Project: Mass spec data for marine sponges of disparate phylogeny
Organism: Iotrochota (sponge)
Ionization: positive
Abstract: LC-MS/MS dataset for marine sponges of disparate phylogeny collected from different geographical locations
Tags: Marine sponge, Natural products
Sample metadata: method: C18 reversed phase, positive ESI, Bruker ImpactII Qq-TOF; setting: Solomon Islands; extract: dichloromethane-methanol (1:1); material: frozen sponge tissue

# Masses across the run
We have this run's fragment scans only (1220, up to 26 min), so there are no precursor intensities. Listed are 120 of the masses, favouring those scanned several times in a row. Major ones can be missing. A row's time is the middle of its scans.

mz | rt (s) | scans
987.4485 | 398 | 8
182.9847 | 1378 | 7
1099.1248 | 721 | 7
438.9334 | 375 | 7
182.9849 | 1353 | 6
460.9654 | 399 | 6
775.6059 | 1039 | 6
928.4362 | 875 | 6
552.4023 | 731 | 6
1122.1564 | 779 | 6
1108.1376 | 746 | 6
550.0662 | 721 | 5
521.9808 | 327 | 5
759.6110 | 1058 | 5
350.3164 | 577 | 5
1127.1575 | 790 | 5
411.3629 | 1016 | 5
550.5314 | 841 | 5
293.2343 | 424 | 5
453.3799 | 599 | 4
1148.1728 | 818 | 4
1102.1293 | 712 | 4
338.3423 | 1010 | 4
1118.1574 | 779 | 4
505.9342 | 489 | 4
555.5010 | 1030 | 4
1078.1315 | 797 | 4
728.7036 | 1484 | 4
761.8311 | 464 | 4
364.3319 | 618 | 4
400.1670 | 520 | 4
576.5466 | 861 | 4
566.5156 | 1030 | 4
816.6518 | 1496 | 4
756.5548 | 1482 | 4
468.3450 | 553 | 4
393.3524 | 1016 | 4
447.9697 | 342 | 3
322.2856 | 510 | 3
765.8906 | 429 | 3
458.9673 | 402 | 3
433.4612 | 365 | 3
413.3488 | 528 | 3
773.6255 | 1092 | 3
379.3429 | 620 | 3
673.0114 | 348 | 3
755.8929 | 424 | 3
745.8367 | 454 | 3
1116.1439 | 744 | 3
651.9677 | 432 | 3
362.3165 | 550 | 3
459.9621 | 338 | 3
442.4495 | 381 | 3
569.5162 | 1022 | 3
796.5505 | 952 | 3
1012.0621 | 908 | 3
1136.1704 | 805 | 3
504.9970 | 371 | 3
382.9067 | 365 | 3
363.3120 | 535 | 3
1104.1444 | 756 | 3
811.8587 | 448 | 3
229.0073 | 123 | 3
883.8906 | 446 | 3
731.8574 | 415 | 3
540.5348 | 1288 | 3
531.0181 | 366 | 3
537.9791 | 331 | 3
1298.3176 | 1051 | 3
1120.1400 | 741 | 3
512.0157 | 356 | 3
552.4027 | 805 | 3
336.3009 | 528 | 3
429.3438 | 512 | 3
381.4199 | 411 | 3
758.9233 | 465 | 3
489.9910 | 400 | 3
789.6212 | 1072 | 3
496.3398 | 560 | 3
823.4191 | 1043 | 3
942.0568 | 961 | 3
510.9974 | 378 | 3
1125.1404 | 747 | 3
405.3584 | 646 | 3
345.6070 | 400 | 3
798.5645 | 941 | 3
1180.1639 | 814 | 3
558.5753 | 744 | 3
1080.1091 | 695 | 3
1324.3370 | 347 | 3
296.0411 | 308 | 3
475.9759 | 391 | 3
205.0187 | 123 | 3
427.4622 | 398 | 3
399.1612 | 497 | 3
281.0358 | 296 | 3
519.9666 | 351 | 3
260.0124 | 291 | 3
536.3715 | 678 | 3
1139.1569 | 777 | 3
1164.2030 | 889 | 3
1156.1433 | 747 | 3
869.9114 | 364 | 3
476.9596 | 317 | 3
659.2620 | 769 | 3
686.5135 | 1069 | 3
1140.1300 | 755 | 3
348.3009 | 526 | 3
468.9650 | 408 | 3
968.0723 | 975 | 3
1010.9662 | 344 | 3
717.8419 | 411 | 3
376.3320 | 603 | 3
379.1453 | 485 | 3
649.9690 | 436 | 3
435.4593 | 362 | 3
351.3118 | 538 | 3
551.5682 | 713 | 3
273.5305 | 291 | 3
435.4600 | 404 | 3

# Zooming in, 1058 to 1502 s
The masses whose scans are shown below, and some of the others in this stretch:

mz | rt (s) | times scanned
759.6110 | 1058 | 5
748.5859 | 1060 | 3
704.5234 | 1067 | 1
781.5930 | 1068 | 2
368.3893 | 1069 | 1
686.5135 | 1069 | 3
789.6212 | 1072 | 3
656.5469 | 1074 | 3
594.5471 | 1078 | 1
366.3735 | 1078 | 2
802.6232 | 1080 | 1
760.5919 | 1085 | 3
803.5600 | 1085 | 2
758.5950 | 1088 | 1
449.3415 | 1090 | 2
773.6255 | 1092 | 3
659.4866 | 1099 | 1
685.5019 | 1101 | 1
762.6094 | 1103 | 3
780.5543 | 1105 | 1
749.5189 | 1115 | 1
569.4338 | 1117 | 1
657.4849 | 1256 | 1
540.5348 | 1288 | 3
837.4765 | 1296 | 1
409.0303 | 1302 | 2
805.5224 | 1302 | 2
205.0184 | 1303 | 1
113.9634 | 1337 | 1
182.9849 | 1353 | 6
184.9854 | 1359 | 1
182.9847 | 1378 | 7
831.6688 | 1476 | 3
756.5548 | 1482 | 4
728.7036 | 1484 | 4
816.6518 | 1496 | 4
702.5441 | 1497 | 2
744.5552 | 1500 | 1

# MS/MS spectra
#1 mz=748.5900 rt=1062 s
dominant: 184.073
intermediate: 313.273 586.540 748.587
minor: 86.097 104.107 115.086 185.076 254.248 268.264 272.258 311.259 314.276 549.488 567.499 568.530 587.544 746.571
Likely formula C41H82NO8P ([M+H]+, ion C41H83NO8P+).
Fragment ions: 86.097: C5H12N+; 184.073: C5H15NO4P+; 254.248: C16H32NO+; 268.264: C17H34NO+; 311.259: C19H35O3+; 313.273: C19H37O3+; 549.488: C35H65O4+; 586.540: C35H72NO5+; 748.587: precursor

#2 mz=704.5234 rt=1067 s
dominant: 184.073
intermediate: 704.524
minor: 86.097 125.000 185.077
Likely formula C38H74NO8P ([M+H]+, ion C38H75NO8P+). Class: Glycerophospholipids.
Fragment ions: 184.073: C5H15NO4P+; 704.524: precursor

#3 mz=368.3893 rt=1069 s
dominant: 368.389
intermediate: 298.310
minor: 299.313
Likely formula C24H49NO ([M+H]+, ion C24H50NO+). Class: Fatty Acyls.
Fragment ions: 298.310: C19H40NO+; 368.389: precursor
Structure candidates for C24H49NO [M+H]+, most likely first: 13% amylamine-C19:0, CCCCCCCCCCCCCCCCCCC(=O)NCCCCC; 4% CCCCCCCCCCCCCCCCCCC(=O)NCCC(C)C (in silico); 3% CCCCCCCCCCCCCCCCCCC(=O)NCC(C)CC (in silico); 80% something else

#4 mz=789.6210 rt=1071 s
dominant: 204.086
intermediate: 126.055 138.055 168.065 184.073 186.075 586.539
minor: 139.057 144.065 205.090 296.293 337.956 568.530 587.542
Neutral losses: C8H13NO5 to 586.539. Low-mass fragments fit 168.065 C8H10NO3+, 144.065 C6H10NO3+, 138.055 C7H8NO2+, 126.055 C6H8NO2+. Formula: undetermined. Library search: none.

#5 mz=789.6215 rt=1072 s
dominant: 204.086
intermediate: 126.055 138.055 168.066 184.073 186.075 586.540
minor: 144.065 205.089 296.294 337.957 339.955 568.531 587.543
Neutral losses: C8H13NO5 to 586.540. Low-mass fragments fit 168.066 C8H10NO3+, 144.065 C6H10NO3+, 138.055 C7H8NO2+, 126.055 C6H8NO2+. Formula: undetermined. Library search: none.

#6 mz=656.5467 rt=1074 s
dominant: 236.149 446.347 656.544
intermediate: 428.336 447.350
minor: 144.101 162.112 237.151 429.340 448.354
DGTS 28:0, C38H73NO7, [M+H]+; DGTS or DGTA betaine lipid by its class-specific fragments.
Fragment ions: 144.101: C7H14NO2+; 162.112: C7H16NO3+; 236.149: C10H22NO5+; 428.336: C24H46NO5+; 446.347: C24H48NO6+; 656.544: precursor

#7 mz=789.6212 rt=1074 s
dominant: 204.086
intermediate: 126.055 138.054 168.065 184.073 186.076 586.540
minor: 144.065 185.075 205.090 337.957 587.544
Neutral losses: C8H13NO5 to 586.540. Low-mass fragments fit 168.065 C8H10NO3+, 144.065 C6H10NO3+, 126.055 C6H8NO2+. Formula: undetermined. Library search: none.

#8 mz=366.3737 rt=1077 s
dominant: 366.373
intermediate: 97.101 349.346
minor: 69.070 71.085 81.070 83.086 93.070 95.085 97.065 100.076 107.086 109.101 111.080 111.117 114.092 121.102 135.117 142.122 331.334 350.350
Likely formula C24H47NO ([M+H]+, ion C24H48NO+). Class: Fatty Acyls.
Fragment ions: 69.070: C5H9+; 71.085: C5H11+; 81.070: C6H9+; 83.086: C6H11+; 93.070: C7H9+; 95.085: C7H11+; 97.065: C6H9O+; 97.101: C7H13+; 100.076: C5H10NO+; 107.086: C8H11+; 109.101: C8H13+; 111.080: C7H11O+; 111.117: C8H15+; 121.102: C9H13+; 135.117: C10H15+; 142.122: C8H16NO+; 331.334: C24H43+; 349.346: C24H45O+; 366.373: precursor

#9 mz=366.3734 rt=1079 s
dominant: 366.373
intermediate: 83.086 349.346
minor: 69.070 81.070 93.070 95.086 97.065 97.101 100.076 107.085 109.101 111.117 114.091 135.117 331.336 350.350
A weak lead: FA 24:1 amide, C24H47NO, [M+H]+.
Fragment ions: 69.070: C5H9+; 81.070: C6H9+; 83.086: C6H11+; 93.070: C7H9+; 95.086: C7H11+; 97.065: C6H9O+; 97.101: C7H13+; 100.076: C5H10NO+; 107.085: C8H11+; 109.101: C8H13+; 111.117: C8H15+; 114.091: C6H12NO+; 135.117: C10H15+; 331.336: C24H43+; 349.346: C24H45O+; 366.373: precursor

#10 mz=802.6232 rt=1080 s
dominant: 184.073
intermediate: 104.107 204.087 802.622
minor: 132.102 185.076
Ion formula probably C45H87NO8P+.

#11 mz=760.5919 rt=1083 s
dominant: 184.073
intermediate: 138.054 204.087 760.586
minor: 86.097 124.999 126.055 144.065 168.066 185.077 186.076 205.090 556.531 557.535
Low-mass fragments fit 138.054 C7H8NO2+, 126.055 C6H8NO2+. Formula: undetermined. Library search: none.

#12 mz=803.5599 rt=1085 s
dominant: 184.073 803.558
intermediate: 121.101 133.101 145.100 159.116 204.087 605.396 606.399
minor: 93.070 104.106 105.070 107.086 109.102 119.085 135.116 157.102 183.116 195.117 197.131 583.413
Low-mass fragments fit 159.116 C12H15+, 157.102 C12H13+, 145.100 C11H13+, 135.116 C10H15+, 133.101 C10H13+, 121.101 C9H13+, 119.085 C9H11+, 107.086 C8H11+, 105.070 C8H9+, 104.106 C5H14NO+, 93.070 C7H9+. Formula: undetermined. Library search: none.

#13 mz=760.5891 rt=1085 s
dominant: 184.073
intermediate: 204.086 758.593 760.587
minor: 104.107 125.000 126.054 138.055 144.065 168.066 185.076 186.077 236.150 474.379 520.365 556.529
PC 34:1, C42H82NO8P, [M+H]+; phosphatidylcholine by its class-specific fragments.
Fragment ions: 126.054: C6H8NO2+; 138.055: C7H8NO2+; 168.066: C8H10NO3+; 184.073: C5H15NO4P+; 204.086: C8H14NO5+; 556.529: C34H70NO4+; 760.587: precursor

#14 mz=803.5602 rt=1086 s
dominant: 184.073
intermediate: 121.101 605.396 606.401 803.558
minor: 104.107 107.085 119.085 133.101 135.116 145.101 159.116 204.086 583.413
Low-mass fragments fit 145.101 C11H13+, 135.116 C10H15+, 133.101 C10H13+, 121.101 C9H13+, 119.085 C9H11+, 107.085 C8H11+, 104.107 C5H14NO+. Formula: undetermined. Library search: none.

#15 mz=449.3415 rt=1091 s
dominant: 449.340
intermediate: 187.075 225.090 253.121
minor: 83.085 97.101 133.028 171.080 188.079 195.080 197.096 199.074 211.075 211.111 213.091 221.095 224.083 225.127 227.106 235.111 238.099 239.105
Ion formula probably C31H45O2+. Class: Prenol lipids.
Fragment ions: 83.085: C6H11+; 97.101: C7H13+; 133.028: C8H5O2+; 171.080: C12H11O+; 187.075: C12H11O2+; 195.080: C14H11O+; 197.096: C14H13O+; 199.074: C13H11O2+; 211.075: C14H11O2+; 211.111: C15H15O+; 213.091: C14H13O2+; 221.095: C16H13O+; 224.083: C15H12O2+•; 225.090: C15H13O2+; 225.127: C16H17O+; 227.106: C15H15O2+; 235.111: C17H15O+; 238.099: C16H14O2+•; 253.121: C17H17O2+; 449.340: precursor

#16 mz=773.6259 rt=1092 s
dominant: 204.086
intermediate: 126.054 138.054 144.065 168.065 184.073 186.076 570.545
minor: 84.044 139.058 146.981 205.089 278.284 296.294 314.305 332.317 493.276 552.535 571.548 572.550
Likely formula C43H84N2O9 ([M+H]+, ion C43H85N2O9+).
Fragment ions: 126.054: C6H8NO2+; 138.054: C7H8NO2+; 144.065: C6H10NO3+; 168.065: C8H10NO3+; 186.076: C8H12NO4+; 204.086: C8H14NO5+; 296.294: C19H38NO+; 314.305: C19H40NO2+; 552.535: C35H70NO3+; 570.545: C35H72NO4+
Structure candidates for C43H84N2O9 [M+H]+, most likely first: 11% CCCCCCCCCCCCCCCC(=O)NC(COC1OC(CO)C(O)C(O)C1NC(C)=O)C(O)C(O)CCCCCCCCCCCCC(C)C (in silico); 89% something else

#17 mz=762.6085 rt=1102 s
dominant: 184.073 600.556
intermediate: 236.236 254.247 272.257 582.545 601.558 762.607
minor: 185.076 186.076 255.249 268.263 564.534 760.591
Neutral losses: C6H10O5 to 600.556, C6H12O6 to 582.545. Formula: undetermined. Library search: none.

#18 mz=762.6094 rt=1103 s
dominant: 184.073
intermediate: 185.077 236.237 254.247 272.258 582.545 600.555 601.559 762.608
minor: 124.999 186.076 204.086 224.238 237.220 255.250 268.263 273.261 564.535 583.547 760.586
Neutral losses: C6H10O5 to 600.555, C6H12O6 to 582.545. Formula: undetermined. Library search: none.

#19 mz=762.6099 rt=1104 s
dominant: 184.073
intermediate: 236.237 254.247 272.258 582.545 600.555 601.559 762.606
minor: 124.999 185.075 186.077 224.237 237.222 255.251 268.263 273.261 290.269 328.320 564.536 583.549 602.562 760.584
Neutral losses: C6H10O5 to 600.555, C6H12O6 to 582.545. Formula: undetermined. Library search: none.

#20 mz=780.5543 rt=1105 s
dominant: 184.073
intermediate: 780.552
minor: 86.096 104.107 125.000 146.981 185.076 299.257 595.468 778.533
Likely formula C44H78NO8P ([M+H]+, ion C44H79NO8P+).
Fragment ions: 86.096: C5H12N+; 184.073: C5H15NO4P+; 299.257: C18H35O3+; 780.552: precursor

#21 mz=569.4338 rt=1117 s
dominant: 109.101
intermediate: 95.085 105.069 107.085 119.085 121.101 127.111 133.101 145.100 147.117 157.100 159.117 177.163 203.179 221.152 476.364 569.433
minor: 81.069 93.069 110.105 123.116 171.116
Likely formula C40H56O2 ([M+H]+, ion C40H57O2+).
Fragment ions: 81.069: C6H9+; 93.069: C7H9+; 95.085: C7H11+; 105.069: C8H9+; 107.085: C8H11+; 109.101: C8H13+; 119.085: C9H11+; 121.101: C9H13+; 123.116: C9H15+; 127.111: C8H15O+; 133.101: C10H13+; 145.100: C11H13+; 147.117: C11H15+; 157.100: C12H13+; 159.117: C12H15+; 171.116: C13H15+; 177.163: C13H21+; 203.179: C15H23+; 476.364: C33H48O2+•; 569.433: precursor

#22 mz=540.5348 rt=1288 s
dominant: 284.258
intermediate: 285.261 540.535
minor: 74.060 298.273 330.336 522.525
Likely formula C34H69NO3 ([M+H]+, ion C34H70NO3+).
Fragment ions: 74.060: C3H8NO+; 284.258: C17H34NO2+; 298.273: C18H36NO2+; 330.336: C20H44NO2+; 522.525: C34H68NO2+; 540.535: precursor

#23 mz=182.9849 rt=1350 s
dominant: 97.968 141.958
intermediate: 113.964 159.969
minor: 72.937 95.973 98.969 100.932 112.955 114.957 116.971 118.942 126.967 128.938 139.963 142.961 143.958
Reads as inorganic or metal-containing ion.

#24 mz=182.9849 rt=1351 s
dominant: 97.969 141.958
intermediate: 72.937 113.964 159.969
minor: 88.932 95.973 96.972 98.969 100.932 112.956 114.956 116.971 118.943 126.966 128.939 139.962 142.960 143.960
Reads as inorganic or metal-containing ion.

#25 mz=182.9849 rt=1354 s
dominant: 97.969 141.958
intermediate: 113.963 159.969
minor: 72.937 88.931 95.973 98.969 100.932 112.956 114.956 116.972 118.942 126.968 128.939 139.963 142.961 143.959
Reads as inorganic or metal-containing ion.

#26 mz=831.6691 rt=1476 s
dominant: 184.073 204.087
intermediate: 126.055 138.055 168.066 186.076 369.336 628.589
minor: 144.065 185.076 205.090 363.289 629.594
Neutral losses: C8H13NO5 to 628.589. Low-mass fragments fit 168.066 C8H10NO3+, 144.065 C6H10NO3+, 138.055 C7H8NO2+, 126.055 C6H8NO2+. Formula: undetermined. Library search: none.

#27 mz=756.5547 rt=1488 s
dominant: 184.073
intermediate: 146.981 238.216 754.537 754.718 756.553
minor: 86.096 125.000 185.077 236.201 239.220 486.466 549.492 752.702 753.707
Likely the lipid PC 34:3 (C42H78NO8P, [M+H]+). A better scan would help confirm this.
Fragment ions: 86.096: C5H12N+; 184.073: C5H15NO4P+; 236.201: C15H26NO+; 238.216: C15H28NO+; 756.553: precursor

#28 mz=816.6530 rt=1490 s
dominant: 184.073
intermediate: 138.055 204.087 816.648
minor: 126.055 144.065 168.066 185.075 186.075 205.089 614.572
Low-mass fragments fit 138.055 C7H8NO2+, 126.055 C6H8NO2+. Formula: undetermined. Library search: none.

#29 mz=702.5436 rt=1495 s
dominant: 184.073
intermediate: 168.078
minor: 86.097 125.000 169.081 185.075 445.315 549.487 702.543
Ion formula C39H77NO7P+; adduct and structure open.
Fragment ions: 125.000: C2H6O4P+; 168.078: C5H15NO3P+; 184.073: C5H15NO4P+; 702.543: precursor

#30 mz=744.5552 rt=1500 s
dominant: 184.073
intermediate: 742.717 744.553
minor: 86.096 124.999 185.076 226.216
Ion formula C41H79NO8P+; adduct and structure open.
Fragment ions: 184.073: C5H15NO4P+; 226.216: C14H28NO+; 744.553: precursor

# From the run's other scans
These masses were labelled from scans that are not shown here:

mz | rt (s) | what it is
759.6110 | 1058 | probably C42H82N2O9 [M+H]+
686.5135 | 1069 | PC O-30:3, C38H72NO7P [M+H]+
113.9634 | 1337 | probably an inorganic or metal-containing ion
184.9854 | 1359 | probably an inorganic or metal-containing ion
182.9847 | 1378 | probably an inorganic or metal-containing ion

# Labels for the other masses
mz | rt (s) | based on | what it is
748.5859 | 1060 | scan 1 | probably C41H82NO8P [M+H]+
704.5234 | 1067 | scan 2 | probably C38H74NO8P [M+H]+
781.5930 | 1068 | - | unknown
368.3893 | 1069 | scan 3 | probably C24H49NO [M+H]+
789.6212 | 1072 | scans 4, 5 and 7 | unknown
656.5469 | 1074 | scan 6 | DGTS 28:0, C38H73NO7 [M+H]+
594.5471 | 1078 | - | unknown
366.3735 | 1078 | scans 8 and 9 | tentatively FA 24:1 amide, C24H47NO [M+H]+, usually a lab contaminant
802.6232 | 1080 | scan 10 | perhaps an isotope peak of C45H87NO8P+
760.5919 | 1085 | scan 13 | PC 34:1, C42H82NO8P [M+H]+
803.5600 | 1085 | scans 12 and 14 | unknown
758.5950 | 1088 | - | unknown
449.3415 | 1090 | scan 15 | tentatively C31H45O2+
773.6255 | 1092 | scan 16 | probably C43H84N2O9 [M+H]+
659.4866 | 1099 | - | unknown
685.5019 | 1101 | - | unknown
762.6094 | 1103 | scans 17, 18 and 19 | unknown
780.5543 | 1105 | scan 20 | probably C44H78NO8P [M+H]+
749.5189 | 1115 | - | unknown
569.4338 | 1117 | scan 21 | probably C40H56O2 [M+H]+
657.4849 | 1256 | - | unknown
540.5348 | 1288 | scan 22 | probably C34H69NO3 [M+H]+
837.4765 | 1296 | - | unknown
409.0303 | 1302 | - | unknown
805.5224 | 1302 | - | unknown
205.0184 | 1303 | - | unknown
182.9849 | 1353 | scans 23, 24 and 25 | probably an inorganic or metal-containing ion
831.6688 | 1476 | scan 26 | unknown
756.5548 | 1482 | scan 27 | likely PC 34:3, C42H78NO8P [M+H]+
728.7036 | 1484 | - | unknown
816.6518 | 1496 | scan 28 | unknown
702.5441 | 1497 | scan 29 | C39H77NO7P+
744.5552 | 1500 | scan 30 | C41H79NO8P+